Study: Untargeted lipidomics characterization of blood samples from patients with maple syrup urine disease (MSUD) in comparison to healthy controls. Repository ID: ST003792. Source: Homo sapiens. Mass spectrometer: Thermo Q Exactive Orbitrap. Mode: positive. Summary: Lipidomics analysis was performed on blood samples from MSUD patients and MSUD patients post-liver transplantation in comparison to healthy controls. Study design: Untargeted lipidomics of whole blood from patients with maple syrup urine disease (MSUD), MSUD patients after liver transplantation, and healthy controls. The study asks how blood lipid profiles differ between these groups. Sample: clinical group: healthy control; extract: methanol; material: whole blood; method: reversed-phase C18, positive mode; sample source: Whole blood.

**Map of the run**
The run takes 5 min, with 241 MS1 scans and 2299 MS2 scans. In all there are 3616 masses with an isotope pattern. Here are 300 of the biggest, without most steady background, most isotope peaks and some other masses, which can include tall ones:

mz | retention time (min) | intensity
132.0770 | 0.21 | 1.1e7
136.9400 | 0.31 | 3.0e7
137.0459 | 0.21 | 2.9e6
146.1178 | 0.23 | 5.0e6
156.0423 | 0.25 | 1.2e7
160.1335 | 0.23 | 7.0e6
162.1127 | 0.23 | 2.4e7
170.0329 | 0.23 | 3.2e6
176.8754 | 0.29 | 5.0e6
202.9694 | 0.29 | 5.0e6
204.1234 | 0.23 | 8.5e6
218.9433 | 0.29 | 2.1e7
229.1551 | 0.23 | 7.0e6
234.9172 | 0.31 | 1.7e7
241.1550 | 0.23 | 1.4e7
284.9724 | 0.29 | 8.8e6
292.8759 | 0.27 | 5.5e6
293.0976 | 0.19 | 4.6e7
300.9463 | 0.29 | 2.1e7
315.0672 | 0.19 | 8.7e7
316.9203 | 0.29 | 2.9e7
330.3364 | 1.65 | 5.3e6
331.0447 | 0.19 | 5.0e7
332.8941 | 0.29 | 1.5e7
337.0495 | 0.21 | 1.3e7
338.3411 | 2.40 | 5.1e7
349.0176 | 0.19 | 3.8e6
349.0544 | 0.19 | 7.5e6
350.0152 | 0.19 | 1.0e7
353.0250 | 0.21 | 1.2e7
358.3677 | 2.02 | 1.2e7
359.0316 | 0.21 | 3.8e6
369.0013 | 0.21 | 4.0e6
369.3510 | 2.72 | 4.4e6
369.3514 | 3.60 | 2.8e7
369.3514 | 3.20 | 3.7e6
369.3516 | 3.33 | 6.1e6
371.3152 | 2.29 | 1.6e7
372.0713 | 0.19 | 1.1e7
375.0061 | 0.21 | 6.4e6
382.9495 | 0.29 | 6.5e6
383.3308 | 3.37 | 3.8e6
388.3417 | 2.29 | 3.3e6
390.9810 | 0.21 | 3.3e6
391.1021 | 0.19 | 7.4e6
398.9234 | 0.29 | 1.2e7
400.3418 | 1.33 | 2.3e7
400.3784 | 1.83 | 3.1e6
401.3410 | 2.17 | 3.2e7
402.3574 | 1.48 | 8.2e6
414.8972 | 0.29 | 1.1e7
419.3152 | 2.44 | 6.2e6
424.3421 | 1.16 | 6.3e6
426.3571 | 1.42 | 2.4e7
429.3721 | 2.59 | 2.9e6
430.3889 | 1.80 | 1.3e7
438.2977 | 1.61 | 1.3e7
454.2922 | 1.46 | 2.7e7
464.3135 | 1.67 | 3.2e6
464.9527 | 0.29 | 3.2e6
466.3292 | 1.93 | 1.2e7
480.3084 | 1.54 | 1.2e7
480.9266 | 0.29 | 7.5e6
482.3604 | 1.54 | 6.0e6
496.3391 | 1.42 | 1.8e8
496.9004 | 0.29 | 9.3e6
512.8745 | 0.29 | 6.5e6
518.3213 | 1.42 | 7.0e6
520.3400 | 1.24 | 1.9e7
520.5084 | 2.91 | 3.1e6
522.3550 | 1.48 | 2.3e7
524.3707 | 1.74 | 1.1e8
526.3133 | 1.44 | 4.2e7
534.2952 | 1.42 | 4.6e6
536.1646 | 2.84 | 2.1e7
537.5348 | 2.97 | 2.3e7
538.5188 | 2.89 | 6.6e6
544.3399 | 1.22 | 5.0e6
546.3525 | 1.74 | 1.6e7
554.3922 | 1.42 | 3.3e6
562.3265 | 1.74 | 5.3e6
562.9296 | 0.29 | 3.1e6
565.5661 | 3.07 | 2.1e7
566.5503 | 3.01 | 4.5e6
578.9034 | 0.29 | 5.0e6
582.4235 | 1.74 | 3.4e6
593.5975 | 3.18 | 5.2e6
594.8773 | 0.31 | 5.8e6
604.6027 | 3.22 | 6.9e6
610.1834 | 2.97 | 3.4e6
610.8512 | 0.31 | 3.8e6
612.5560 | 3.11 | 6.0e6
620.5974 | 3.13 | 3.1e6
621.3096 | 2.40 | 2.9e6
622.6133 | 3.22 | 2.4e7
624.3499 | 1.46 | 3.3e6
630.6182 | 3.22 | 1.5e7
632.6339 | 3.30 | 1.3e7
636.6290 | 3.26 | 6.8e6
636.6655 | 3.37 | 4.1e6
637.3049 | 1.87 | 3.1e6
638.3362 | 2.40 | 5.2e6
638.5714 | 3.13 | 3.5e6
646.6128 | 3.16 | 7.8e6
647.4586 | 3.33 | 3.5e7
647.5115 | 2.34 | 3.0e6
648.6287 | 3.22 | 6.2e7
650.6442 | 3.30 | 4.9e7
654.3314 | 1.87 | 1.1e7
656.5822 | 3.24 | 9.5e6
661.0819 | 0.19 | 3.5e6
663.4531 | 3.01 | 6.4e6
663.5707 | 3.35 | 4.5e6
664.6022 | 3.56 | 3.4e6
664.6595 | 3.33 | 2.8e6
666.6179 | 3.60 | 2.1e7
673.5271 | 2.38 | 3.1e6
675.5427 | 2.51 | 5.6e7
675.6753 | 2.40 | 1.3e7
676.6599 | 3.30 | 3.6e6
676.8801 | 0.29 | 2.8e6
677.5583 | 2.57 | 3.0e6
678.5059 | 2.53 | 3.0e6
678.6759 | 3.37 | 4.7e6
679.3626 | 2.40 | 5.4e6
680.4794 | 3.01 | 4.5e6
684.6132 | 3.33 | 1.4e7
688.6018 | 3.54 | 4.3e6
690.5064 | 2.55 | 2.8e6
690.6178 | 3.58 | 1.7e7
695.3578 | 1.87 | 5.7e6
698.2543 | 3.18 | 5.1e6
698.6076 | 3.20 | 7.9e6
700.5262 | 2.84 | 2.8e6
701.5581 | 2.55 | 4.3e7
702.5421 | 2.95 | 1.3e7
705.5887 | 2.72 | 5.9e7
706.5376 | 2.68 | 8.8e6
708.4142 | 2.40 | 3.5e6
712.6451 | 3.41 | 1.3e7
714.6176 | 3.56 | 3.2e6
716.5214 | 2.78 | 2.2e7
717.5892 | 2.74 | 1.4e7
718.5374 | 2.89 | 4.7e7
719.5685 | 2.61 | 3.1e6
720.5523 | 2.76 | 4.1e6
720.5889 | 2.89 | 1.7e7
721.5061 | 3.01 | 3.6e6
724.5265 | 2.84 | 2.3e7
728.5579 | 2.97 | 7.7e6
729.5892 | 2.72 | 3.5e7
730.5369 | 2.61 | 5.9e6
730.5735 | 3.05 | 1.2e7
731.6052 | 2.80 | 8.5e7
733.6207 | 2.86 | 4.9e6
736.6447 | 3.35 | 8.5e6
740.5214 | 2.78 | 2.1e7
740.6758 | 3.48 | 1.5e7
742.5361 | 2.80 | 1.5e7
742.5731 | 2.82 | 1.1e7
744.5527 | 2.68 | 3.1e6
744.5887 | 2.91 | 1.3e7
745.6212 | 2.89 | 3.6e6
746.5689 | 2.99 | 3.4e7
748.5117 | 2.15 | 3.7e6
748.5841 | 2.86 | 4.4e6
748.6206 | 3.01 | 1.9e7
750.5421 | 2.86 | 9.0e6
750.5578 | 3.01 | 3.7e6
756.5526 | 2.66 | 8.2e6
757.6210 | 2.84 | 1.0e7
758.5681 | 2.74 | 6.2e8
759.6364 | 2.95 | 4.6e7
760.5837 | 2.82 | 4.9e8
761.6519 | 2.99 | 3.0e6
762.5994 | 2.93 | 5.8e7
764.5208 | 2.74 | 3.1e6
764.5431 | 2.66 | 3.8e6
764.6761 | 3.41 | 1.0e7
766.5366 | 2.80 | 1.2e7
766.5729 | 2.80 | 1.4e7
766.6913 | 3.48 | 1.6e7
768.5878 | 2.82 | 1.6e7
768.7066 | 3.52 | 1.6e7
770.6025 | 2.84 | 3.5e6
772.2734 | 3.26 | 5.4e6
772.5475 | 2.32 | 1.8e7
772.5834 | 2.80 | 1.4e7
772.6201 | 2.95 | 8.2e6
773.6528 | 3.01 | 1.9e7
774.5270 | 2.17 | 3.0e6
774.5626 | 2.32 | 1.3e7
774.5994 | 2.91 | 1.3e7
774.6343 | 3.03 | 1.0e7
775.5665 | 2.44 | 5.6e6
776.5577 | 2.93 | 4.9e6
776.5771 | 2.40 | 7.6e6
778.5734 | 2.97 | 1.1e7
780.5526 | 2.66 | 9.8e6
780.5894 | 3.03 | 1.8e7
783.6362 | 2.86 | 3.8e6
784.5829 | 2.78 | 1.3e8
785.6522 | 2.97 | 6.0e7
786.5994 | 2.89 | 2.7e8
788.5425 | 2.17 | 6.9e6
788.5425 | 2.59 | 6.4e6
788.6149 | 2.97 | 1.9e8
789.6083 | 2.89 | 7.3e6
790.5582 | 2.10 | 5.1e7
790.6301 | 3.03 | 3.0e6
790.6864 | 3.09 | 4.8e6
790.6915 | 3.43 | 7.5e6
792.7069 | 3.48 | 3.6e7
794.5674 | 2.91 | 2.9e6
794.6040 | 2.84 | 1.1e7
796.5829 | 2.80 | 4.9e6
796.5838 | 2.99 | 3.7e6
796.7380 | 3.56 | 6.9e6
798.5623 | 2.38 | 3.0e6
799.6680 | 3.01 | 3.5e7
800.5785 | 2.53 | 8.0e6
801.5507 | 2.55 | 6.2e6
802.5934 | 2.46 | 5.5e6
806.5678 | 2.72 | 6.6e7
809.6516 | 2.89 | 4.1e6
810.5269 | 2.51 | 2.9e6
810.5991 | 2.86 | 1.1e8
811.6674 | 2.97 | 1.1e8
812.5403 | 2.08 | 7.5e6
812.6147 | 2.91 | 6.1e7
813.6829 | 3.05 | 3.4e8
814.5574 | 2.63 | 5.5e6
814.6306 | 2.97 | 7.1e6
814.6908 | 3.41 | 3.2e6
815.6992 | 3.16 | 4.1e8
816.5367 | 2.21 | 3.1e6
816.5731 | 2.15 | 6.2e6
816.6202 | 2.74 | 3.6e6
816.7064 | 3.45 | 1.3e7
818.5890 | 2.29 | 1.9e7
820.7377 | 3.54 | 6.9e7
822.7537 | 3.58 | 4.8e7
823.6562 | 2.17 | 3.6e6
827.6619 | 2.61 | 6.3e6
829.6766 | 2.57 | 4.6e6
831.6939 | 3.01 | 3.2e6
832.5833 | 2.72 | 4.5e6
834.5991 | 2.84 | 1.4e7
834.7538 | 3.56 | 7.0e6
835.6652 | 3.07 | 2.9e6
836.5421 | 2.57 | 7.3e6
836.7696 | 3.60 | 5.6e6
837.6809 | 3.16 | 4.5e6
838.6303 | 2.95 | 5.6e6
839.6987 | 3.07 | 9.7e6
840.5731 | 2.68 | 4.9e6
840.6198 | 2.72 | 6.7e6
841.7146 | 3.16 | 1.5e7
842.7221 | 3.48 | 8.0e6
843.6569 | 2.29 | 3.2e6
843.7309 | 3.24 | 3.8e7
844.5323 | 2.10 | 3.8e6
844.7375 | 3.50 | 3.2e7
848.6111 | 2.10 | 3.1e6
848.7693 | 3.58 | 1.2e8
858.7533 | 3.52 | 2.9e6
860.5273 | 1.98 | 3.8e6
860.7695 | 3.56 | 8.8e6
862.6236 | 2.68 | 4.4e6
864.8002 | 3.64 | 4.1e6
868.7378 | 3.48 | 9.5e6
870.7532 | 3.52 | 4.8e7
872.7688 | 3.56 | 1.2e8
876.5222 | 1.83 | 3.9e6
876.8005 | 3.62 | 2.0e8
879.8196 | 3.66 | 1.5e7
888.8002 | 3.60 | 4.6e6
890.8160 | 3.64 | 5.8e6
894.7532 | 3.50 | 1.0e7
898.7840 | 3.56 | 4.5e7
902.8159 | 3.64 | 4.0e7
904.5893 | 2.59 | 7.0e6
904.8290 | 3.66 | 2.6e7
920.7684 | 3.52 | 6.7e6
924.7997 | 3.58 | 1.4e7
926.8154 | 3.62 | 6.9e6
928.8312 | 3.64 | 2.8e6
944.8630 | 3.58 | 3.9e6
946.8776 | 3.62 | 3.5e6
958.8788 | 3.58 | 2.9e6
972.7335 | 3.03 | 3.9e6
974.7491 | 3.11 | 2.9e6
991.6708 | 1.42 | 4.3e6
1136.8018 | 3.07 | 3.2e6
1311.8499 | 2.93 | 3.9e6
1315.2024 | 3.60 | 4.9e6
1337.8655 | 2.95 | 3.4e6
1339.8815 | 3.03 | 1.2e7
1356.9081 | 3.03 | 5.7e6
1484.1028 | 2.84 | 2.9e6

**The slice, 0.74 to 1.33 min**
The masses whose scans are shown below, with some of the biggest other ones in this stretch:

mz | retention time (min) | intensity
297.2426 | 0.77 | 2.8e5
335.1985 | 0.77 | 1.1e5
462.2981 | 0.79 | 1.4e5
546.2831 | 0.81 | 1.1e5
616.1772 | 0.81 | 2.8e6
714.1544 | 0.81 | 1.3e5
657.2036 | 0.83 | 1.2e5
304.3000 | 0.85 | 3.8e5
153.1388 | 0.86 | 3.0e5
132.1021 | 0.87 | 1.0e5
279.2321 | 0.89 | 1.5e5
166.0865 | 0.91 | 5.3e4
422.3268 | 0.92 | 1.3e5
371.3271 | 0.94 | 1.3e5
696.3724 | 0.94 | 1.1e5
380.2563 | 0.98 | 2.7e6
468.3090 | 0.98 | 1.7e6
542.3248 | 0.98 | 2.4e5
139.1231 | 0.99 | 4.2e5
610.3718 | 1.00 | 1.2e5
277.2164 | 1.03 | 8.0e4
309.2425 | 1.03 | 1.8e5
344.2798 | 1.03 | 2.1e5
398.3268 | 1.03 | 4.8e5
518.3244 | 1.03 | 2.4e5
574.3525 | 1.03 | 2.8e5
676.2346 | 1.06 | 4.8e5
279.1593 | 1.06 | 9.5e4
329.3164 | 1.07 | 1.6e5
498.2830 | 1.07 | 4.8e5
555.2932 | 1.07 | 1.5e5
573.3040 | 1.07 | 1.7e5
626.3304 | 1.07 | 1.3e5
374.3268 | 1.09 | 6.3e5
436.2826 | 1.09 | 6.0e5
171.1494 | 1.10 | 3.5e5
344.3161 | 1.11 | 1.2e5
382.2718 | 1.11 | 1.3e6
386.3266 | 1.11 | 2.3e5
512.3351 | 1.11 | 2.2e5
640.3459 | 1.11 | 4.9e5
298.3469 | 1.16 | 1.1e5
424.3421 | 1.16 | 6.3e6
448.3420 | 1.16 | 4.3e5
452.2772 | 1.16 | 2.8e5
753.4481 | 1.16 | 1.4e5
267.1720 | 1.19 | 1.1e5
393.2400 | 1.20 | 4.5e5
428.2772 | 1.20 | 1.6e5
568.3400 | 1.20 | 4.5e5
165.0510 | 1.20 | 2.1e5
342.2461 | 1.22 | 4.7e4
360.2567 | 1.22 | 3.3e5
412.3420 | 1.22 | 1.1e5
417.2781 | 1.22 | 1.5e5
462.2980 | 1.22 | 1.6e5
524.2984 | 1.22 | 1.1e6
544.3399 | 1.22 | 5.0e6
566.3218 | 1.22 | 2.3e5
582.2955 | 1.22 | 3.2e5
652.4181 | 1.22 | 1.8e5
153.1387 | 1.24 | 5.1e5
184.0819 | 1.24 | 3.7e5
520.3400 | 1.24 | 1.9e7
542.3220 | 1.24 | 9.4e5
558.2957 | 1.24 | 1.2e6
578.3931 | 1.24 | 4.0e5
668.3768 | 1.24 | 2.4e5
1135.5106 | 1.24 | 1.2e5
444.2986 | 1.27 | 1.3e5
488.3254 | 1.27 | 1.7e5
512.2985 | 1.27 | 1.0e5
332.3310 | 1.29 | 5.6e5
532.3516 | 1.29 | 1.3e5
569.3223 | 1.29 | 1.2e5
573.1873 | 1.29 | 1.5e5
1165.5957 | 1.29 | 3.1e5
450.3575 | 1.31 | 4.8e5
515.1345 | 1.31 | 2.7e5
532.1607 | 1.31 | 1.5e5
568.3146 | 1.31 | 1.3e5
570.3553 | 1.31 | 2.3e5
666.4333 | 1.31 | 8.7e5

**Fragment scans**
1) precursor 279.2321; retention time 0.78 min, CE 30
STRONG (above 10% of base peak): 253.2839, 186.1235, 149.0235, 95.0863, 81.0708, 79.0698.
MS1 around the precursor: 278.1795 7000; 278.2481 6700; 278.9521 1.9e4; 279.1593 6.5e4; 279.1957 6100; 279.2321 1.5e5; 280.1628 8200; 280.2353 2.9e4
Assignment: Best ion formula, uncertain: C18H31O2+. A better scan would help confirm this. Much of the strong signal is not assigned to this ion.

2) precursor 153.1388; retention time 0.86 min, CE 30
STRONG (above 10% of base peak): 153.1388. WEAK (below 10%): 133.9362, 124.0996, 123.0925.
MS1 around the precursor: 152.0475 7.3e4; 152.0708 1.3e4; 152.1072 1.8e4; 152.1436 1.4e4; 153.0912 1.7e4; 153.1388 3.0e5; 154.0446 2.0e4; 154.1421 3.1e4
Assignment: Ion formula C9H17N2+; adduct and structure open. (p = 0.96).
Peak formulas, by exact mass: 123.0925 C7H11N2+; 153.1388 C9H17N2+ precursor

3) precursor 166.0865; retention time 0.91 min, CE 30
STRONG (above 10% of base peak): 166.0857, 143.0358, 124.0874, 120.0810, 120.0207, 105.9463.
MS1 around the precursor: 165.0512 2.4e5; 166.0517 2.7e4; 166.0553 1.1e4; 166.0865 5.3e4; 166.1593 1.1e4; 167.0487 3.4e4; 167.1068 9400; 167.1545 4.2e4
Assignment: Phenylalanine, NC(Cc1ccccc1)C(=O)O; C9H11NO2, [M+H]+. No standard was run. (p = 0.91).
Peak formulas, by exact mass: 120.0207 C7H4O2+•; 120.0810 C8H10N+ phenylalanine immonium; 166.0857 C9H12NO2+ precursor
Chance of each structure for C9H11NO2 [M+H]+: Phenylalanine, NC(Cc1ccccc1)C(=O)O, p=91%; not listed, p=9%

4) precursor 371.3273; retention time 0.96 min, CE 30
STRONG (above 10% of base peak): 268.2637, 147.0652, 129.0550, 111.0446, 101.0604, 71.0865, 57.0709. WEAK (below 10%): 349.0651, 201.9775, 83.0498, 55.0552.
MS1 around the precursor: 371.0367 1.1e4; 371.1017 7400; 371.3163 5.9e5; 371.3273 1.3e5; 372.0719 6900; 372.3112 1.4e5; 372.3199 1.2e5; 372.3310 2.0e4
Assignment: By mass alone: 111.0446 C6H7O2+, 101.0604 C5H9O2+, 83.0498 C5H7O+, 71.0865 C5H11+. The spectrum may be mixed.

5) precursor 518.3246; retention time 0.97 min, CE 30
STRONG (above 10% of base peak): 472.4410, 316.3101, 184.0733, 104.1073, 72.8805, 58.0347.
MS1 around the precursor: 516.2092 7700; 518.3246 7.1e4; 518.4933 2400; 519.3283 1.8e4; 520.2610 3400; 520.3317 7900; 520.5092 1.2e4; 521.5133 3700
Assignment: lysophosphatidylcholine; LPC 18:3; C26H48NO7P; [M+H]+.
Peak formulas, by exact mass: 104.1073 C5H14NO+; 184.0733 C5H15NO4P+

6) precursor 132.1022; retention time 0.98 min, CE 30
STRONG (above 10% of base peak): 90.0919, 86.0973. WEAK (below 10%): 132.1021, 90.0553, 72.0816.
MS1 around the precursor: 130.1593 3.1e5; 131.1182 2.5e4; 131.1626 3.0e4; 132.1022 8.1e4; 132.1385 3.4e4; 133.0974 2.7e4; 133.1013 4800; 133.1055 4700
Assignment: Ion C6H14NO2+, likely [M+H]+ of C6H13NO2; structure open. (p = 0.99). Likely class: Carboxylic acids and derivatives.
Peak formulas, by exact mass: 72.0816 C4H10N+; 86.0973 C5H12N+; 90.0553 C3H8NO2+; 90.0919 C4H12NO+; 132.1021 C6H14NO2+ precursor
Chance of each structure for C6H13NO2 [M+H]+: Leucine, CC(C)CC(N)C(=O)O, p=27%; Isoleucine, CCC(C)C(N)C(=O)O, p=15%; not listed, p=58%

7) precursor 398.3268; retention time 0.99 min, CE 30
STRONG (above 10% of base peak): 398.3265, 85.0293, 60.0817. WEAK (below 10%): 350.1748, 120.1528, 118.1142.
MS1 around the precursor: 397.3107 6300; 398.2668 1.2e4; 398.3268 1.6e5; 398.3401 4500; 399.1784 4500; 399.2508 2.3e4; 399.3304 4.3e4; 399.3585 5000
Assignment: Ion formula C23H44NO4+; adduct and structure open. (p = 0.91). Likely class: Fatty Acyls.
Peak formulas, by exact mass: 60.0817 C3H10N+; 85.0293 C4H5O2+; 398.3265 C23H44NO4+ precursor

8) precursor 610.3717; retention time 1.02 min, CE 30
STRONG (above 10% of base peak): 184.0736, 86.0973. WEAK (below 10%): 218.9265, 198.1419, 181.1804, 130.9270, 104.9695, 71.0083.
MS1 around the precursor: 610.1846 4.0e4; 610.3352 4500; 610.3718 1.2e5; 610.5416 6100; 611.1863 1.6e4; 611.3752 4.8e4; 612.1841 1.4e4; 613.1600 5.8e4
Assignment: Likely the lipid PC 21:1;O2 (C29H56NO10P, [M+H]+). (p = 0.80).
Peak formulas, by exact mass: 86.0973 C5H12N+; 184.0736 C5H15NO4P+

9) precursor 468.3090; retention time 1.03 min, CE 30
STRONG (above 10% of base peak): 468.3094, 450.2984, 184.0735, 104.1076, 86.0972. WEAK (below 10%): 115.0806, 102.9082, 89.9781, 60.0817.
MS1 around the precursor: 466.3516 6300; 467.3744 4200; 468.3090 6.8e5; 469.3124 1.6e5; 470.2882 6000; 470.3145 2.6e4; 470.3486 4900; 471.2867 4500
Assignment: Level 3: LPC 14:0 | C22H46NO7P | [M+H]+.
Peak formulas, by exact mass: 60.0817 C3H10N+; 86.0972 C5H12N+; 104.1076 C5H14NO+; 184.0735 C5H15NO4P+; 450.2984 C22H45NO6P+; 468.3094 C22H47NO7P+ precursor

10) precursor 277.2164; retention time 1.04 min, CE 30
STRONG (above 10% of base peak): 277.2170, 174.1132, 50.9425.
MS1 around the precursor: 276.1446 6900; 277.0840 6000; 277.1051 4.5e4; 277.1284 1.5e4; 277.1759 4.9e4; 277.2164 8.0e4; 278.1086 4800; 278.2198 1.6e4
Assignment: Best ion formula, uncertain: C18H29O2+. Possibly formed in the source. The spectrum may be mixed.

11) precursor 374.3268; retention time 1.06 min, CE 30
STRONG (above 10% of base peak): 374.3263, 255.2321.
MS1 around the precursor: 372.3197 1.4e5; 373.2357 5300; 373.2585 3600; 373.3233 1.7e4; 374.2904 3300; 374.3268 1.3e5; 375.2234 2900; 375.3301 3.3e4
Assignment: Best ion formula, uncertain: C21H44NO4+. A better scan would help confirm this. (p = 0.80).
Peak formulas, by exact mass: 255.2321 C16H31O2+; 374.3263 C21H44NO4+ precursor

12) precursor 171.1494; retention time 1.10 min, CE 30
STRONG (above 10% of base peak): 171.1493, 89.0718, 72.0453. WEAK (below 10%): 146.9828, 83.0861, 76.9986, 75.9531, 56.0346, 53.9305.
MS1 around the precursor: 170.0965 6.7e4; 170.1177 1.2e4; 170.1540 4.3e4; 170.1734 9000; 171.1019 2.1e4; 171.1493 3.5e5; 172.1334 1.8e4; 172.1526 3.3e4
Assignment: Ion C9H19N2O+, likely [M+H]+ of C9H18N2O; structure open. (p = 0.89).
Peak formulas, by exact mass: 72.0453 C3H6NO+; 83.0861 C6H11+; 89.0718 C3H9N2O+; 171.1493 C9H19N2O+ precursor
Chance of each structure for C9H18N2O [M+H]+: 3-Cyclohexyl-1,1-dimethylurea, CN(C)C(=O)NC1CCCCC1, p=28%; not listed, p=72%

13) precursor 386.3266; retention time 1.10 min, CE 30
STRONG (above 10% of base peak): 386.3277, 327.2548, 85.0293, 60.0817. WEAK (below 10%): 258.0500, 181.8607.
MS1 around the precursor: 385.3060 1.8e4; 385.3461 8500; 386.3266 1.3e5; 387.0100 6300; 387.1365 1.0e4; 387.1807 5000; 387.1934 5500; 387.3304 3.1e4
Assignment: Lipid: CAR 15:0 (C22H43NO4, [M+H]+).
Peak formulas, by exact mass: 60.0817 C3H10N+; 85.0293 C4H5O2+; 327.2548 C19H35O4+; 386.3277 C22H44NO4+ precursor

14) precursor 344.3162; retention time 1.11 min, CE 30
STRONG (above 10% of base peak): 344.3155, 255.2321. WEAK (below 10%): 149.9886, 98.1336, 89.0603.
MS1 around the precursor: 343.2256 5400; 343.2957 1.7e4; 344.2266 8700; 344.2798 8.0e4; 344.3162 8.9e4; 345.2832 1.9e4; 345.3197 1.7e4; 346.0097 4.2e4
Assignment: Ion formula C20H42NO3+; adduct and structure open. (p = 0.95).
Peak formulas, by exact mass: 255.2321 C16H31O2+; 344.3155 C20H42NO3+ precursor

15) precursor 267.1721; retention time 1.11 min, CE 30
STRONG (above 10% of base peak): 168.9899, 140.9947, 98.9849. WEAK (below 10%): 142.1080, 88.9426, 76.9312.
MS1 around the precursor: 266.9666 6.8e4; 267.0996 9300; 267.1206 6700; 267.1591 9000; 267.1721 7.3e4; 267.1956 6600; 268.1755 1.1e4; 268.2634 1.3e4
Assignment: Tentatively Tributyl phosphate, CCCCOP(=O)(OCCCC)OCCCC or a related isomer (C12H27O4P, [M+H]+). (p = 0.55) Likely class: Organic phosphoric acids and derivatives. The spectrum may be mixed.
Peak formulas, by exact mass: 98.9849 H4O4P+
Chance of each structure for C12H27O4P [M+H]+: Tributyl phosphate, CCCCOP(=O)(OCCCC)OCCCC, p=32%; Triisobutyl phosphate, CC(C)COP(=O)(OCC(C)C)OCC(C)C, p=4%; not listed, p=64%

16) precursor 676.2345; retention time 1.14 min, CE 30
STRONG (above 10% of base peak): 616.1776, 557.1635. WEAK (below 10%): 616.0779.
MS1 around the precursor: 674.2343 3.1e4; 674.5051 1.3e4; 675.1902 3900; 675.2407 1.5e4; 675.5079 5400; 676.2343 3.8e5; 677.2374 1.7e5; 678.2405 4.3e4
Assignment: Formula candidates: C43H34NO7+ 0.85. Top candidate: [M+H]+ of C43H33NO7. Assuming C43H34NO7+: assigned ions: 616.1776 C40H26NO6+, 557.1635 C35H25O7+.

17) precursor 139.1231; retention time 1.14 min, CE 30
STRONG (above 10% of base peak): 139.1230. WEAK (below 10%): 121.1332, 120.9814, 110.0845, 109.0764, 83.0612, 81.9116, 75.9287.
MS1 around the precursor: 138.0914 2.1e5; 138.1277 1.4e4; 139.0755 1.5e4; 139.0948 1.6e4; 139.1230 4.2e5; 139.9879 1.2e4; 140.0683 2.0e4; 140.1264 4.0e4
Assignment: Ion formula C8H15N2+; adduct and structure open. (p = 1.00).
Peak formulas, by exact mass: 83.0612 C4H7N2+; 109.0764 C6H9N2+; 139.1230 C8H15N2+ precursor
Chance of each structure: C4mim, CCCCn1cc[n+](C)c1 as [M]+, p=20%; 5-butan-2-yl-2-methyl-1H-imidazole, CCC(C)c1cnc(C)[nH]1 as [M+H]+, p=9%; 5-butan-2-yl-1-methylimidazole, CCC(C)c1cncn1C as [M+H]+, p=5%; not listed, p=66%

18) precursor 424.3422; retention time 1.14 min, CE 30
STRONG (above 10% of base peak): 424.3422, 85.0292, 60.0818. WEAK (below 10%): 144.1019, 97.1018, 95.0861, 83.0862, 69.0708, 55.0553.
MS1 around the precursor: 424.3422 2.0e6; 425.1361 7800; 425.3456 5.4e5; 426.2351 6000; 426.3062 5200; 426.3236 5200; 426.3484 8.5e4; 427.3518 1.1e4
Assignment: Ion formula C25H46NO4+; adduct and structure open. (p = 1.00). Likely class: Fatty Acyls.
Peak formulas, by exact mass: 60.0818 C3H10N+; 69.0708 C5H9+; 83.0862 C6H11+; 85.0292 C4H5O2+; 424.3422 C25H46NO4+ precursor

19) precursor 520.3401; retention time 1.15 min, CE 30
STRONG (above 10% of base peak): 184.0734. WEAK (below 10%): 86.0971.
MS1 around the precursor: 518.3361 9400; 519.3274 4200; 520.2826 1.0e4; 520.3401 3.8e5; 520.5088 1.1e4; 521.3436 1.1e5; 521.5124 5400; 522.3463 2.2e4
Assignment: Likely the lipid LPC 18:2 (C26H50NO7P, [M+H]+). (p = 0.79).
Peak formulas, by exact mass: 86.0971 C5H12N+; 184.0734 C5H15NO4P+

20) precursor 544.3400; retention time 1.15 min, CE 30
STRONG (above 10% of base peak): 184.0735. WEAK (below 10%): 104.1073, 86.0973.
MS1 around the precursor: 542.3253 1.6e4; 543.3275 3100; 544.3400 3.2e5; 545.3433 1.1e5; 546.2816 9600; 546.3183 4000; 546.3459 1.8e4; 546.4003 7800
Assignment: LPC 20:4, C28H50NO7P, [M+H]+; lysophosphatidylcholine by its class-specific fragments. Double-bond position and branching are not determined.
Peak formulas, by exact mass: 86.0973 C5H12N+; 104.1073 C5H14NO+; 184.0735 C5H15NO4P+

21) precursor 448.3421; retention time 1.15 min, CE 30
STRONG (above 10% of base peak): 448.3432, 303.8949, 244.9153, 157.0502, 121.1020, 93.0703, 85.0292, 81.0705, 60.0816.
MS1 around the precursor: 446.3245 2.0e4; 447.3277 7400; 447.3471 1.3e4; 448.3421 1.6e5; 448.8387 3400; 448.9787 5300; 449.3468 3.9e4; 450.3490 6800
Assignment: Ion formula C27H46NO4+; adduct and structure open. (p = 1.00). Likely class: Fatty Acyls.
Peak formulas, by exact mass: 60.0816 C3H10N+; 81.0705 C6H9+; 85.0292 C4H5O2+; 93.0703 C7H9+; 121.1020 C9H13+; 157.0502 C7H9O4+; 448.3432 C27H46NO4+ precursor

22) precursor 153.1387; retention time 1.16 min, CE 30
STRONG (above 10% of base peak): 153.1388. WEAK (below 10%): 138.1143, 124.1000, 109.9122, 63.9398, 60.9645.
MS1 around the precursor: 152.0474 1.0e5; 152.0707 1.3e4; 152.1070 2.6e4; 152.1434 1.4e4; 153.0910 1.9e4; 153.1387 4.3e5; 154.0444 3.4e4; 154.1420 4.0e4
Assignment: Ion formula C9H17N2+; adduct and structure open.

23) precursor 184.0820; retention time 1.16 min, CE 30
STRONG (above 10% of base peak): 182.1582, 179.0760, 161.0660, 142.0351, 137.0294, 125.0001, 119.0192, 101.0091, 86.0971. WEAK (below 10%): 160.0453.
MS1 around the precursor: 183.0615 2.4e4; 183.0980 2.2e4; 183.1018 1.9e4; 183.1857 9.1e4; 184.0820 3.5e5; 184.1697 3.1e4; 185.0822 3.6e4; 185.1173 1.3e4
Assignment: Precursor loses C3H6 to 142.0351.

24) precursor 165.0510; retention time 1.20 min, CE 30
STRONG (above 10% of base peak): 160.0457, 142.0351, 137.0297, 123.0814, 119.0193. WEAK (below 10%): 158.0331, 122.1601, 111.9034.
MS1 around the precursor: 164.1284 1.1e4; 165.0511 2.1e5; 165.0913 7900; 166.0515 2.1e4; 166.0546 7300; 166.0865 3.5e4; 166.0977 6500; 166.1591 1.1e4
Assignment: Reads as magnesium adduct ion (MgC6H9N2O2+). (p = 0.76)

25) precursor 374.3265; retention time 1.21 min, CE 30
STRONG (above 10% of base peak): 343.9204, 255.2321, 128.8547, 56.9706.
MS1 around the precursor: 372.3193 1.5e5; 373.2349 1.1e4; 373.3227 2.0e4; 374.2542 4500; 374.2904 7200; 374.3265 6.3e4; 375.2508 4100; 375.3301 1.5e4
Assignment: Best ion formula, uncertain: C21H44NO4+. (p = 0.81).
Peak formulas, by exact mass: 255.2321 C16H31O2+

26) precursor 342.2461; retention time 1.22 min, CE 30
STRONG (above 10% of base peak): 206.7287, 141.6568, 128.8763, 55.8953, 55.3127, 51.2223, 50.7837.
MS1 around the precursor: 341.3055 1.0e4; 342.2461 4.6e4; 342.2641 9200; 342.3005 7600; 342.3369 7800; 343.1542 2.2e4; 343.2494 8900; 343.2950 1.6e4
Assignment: Best ion formula, uncertain: C19H36NO2S+. This ion alone may not settle the call. Much of the strong signal is not assigned to this ion.

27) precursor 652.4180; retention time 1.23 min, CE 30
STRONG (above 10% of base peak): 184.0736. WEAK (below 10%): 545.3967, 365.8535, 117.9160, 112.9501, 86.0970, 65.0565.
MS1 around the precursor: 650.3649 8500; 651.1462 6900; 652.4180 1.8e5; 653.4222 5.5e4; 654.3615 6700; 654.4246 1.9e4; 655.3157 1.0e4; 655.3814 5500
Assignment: Tentatively the lipid PC 24:1;O2 (C32H63NO10P, [M]+). (p = 0.55).
Peak formulas, by exact mass: 86.0970 C5H12N+; 184.0736 C5H15NO4P+

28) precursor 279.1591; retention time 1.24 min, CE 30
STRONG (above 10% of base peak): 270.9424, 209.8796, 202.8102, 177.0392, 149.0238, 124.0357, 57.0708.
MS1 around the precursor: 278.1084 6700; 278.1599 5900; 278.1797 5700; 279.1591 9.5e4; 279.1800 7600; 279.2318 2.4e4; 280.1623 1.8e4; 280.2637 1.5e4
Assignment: Tentatively Dibutyl phthalate, CCCCOC(=O)c1ccccc1C(=O)OCCCC or a related isomer (C16H22O4, [M+H]+). (p = 0.66). Likely class: Benzene and substituted derivatives.
Peak formulas, by exact mass: 57.0708 C4H9+; 149.0238 C8H5O3+
Chance of each structure for C16H22O4 [M+H]+: Dibutyl phthalate, CCCCOC(=O)c1ccccc1C(=O)OCCCC, p=49%; Diisobutyl phthalate, CC(C)COC(=O)c1ccccc1C(=O)OCC(C)C, p=18%; MEHP, CCCCC(CC)COC(=O)c1ccccc1C(=O)O, p=4%; not listed, p=29%

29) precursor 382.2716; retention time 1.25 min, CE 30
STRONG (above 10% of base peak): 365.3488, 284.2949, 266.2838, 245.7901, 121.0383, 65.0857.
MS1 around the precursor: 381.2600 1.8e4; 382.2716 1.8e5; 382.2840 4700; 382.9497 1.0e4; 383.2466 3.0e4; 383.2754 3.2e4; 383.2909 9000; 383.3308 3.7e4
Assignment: Ion formula C18H41NO5P+; adduct and structure open.

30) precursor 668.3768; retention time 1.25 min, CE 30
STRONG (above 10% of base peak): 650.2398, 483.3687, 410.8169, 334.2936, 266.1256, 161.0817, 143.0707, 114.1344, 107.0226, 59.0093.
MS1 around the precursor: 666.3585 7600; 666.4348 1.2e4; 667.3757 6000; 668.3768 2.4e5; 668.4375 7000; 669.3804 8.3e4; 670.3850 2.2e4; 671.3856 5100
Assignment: Likely the lipid PS 25:1;O2 (C31H58NO12P, [M+H]+). A better scan would help confirm this. (p = 0.75).
Peak formulas, by exact mass: 143.0707 C7H11O3+; 161.0817 C7H13O4+; 266.1256 C10H20NO7+; 483.3687 C28H51O6+

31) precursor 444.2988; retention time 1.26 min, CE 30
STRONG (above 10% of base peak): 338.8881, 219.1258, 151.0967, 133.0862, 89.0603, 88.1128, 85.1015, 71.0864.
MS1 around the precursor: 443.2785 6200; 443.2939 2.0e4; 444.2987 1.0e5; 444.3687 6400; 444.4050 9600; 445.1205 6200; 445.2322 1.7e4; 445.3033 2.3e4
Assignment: Best ion formula, uncertain: C20H46NO7S+. (p = 0.74).
Peak formulas, by exact mass: 71.0864 C5H11+; 85.1015 C6H13+; 89.0603 C4H9O2+; 133.0862 C6H13O3+; 151.0967 C6H15O4+

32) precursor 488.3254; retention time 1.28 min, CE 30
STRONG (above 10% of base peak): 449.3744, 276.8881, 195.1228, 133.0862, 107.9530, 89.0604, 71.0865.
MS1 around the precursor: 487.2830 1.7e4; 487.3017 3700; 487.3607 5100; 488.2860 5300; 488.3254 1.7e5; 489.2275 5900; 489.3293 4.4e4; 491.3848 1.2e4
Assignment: By mass alone: 89.0604 C4H9O2+, 71.0865 C5H11+.

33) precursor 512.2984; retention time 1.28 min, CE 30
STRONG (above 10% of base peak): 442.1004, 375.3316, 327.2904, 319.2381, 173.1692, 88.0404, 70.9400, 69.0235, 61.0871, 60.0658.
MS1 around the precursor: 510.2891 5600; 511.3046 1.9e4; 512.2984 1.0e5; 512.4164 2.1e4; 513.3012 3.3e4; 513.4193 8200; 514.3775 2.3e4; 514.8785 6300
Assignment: Likely the lipid LPS 17:0 (C23H46NO9P, [M+H]+).

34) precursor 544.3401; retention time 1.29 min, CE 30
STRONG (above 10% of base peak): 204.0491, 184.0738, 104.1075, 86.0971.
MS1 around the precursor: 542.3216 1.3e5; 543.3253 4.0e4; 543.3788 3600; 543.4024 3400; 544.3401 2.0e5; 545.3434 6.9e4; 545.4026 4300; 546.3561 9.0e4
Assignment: Tentatively the lipid LPC 20:4 (C28H50NO7P, [M+H]+). (p = 0.61).
Peak formulas, by exact mass: 86.0971 C5H12N+; 104.1075 C5H14NO+; 184.0738 C5H15NO4P+

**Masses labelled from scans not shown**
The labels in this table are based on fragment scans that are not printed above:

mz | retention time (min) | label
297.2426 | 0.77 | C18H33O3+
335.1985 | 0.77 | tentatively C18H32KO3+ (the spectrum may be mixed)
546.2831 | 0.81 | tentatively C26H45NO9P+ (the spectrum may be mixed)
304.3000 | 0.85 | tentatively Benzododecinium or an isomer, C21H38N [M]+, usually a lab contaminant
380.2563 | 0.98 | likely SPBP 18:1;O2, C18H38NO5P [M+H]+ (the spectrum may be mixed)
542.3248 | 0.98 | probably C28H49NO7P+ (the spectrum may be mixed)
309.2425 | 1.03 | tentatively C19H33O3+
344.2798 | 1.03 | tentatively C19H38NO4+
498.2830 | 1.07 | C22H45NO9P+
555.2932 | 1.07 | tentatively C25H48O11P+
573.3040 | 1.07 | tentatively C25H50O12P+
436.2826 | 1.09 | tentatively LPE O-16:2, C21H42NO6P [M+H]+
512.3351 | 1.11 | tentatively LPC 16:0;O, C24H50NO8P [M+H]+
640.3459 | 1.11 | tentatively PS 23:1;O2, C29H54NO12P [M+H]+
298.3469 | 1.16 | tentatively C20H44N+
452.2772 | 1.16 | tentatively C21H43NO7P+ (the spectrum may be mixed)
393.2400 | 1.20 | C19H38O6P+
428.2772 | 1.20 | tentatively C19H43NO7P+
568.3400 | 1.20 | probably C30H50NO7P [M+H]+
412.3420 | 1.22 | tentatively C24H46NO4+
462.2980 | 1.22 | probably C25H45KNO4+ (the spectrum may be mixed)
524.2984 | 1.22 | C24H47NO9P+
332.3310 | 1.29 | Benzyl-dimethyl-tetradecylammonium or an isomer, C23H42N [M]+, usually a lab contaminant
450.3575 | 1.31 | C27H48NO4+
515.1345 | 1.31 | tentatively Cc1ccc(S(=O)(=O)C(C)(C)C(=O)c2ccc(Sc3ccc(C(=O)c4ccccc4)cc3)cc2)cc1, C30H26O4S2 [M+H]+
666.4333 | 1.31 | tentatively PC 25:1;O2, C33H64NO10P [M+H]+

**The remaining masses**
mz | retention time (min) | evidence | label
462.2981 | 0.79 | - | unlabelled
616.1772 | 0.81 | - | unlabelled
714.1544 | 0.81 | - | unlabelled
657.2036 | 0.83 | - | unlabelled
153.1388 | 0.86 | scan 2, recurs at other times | C9H17N2+ (perhaps background, or a peak's tail)
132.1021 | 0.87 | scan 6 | probably C6H13NO2 [M+H]+
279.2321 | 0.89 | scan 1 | tentatively C18H31O2+ (the spectrum may be mixed)
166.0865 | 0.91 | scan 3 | Phenylalanine, C9H11NO2 [M+H]+
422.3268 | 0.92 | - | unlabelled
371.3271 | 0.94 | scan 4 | unlabelled
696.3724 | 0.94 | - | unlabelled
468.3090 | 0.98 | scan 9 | LPC 14:0, C22H46NO7P [M+H]+
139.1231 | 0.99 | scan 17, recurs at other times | C8H15N2+ (perhaps background, or a peak's tail)
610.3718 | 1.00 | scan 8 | likely PC 21:1;O2, C29H56NO10P [M+H]+
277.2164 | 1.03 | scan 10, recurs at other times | tentatively C18H29O2+ (the spectrum may be mixed) (perhaps background, or a peak's tail)
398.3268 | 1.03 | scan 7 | C23H44NO4+
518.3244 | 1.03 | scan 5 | LPC 18:3, C26H48NO7P [M+H]+
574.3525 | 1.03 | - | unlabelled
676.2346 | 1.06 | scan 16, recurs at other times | unlabelled (perhaps background, or a peak's tail)
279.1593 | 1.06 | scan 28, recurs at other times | tentatively Dibutyl phthalate or an isomer, C16H22O4 [M+H]+, usually a lab contaminant (perhaps background, or a peak's tail)
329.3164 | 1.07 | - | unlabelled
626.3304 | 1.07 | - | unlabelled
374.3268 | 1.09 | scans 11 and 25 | tentatively C21H44NO4+
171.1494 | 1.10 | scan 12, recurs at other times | probably C9H18N2O [M+H]+ (perhaps background, or a peak's tail)
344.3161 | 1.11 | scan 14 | C20H42NO3+
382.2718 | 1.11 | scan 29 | probably C18H41NO5P+
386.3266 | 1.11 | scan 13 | CAR 15:0, C22H43NO4 [M+H]+
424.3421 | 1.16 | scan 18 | C25H46NO4+
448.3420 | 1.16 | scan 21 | C27H46NO4+
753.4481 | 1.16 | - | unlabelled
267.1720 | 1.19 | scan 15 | tentatively Tributyl phosphate or an isomer, C12H27O4P [M+H]+ (the spectrum may be mixed), usually a lab contaminant
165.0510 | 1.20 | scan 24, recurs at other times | probably a magnesium adduct ion (perhaps background, or a peak's tail)
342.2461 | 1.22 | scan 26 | tentatively C19H36NO2S+ (the spectrum may be mixed)
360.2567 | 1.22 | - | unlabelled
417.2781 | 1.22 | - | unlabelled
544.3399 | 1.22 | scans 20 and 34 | LPC 20:4, C28H50NO7P [M+H]+
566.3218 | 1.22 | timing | probably [M+Na]+ of the molecule that gives 544.3399 (LPC 20:4)
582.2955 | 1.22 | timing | probably [M+K]+ of the molecule that gives 544.3399 (LPC 20:4)
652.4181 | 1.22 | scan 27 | tentatively PC 24:1;O2, C32H63NO10P [M]+
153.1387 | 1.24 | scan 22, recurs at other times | probably C9H17N2+ (perhaps background, or a peak's tail)
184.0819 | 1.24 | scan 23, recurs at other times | unlabelled (perhaps background, or a peak's tail)
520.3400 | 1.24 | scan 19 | likely LPC 18:2, C26H50NO7P [M+H]+
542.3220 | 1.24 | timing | probably [M+Na]+ of the molecule that gives 520.3400 (likely LPC 18:2)
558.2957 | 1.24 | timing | probably [M+K]+ of the molecule that gives 520.3400 (likely LPC 18:2)
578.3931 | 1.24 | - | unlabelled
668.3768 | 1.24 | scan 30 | likely PS 25:1;O2, C31H58NO12P [M+H]+
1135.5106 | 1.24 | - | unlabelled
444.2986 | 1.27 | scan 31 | tentatively C20H46NO7S+
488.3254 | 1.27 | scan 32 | unlabelled
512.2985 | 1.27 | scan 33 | likely LPS 17:0, C23H46NO9P [M+H]+
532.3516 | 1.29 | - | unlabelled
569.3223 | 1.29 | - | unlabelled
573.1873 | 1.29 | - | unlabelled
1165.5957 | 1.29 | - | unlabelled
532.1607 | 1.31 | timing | probably [M+NH4]+ of the molecule that gives 515.1345 (C30H26O4S2)
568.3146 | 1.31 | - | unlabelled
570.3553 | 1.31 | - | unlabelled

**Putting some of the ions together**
- At 1.22 min, 3 masses probably come from one molecule, LPC 20:4 (C28H50NO7P): 544.3399 [M+H]+, 566.3218 [M+Na]+ and 582.2955 [M+K]+.
- At 1.24 min, 3 masses probably come from one molecule, likely LPC 18:2 (C26H50NO7P): 520.3400 [M+H]+, 542.3220 [M+Na]+ and 558.2957 [M+K]+.
- At 1.31 min, 2 masses probably come from one molecule, tentatively Cc1ccc(S(=O)(=O)C(C)(C)C(=O)c2ccc(Sc3ccc(C(=O)c4ccccc4)cc3)cc2)cc1 (C30H26O4S2): 515.1345 [M+H]+ and 532.1607 [M+NH4]+.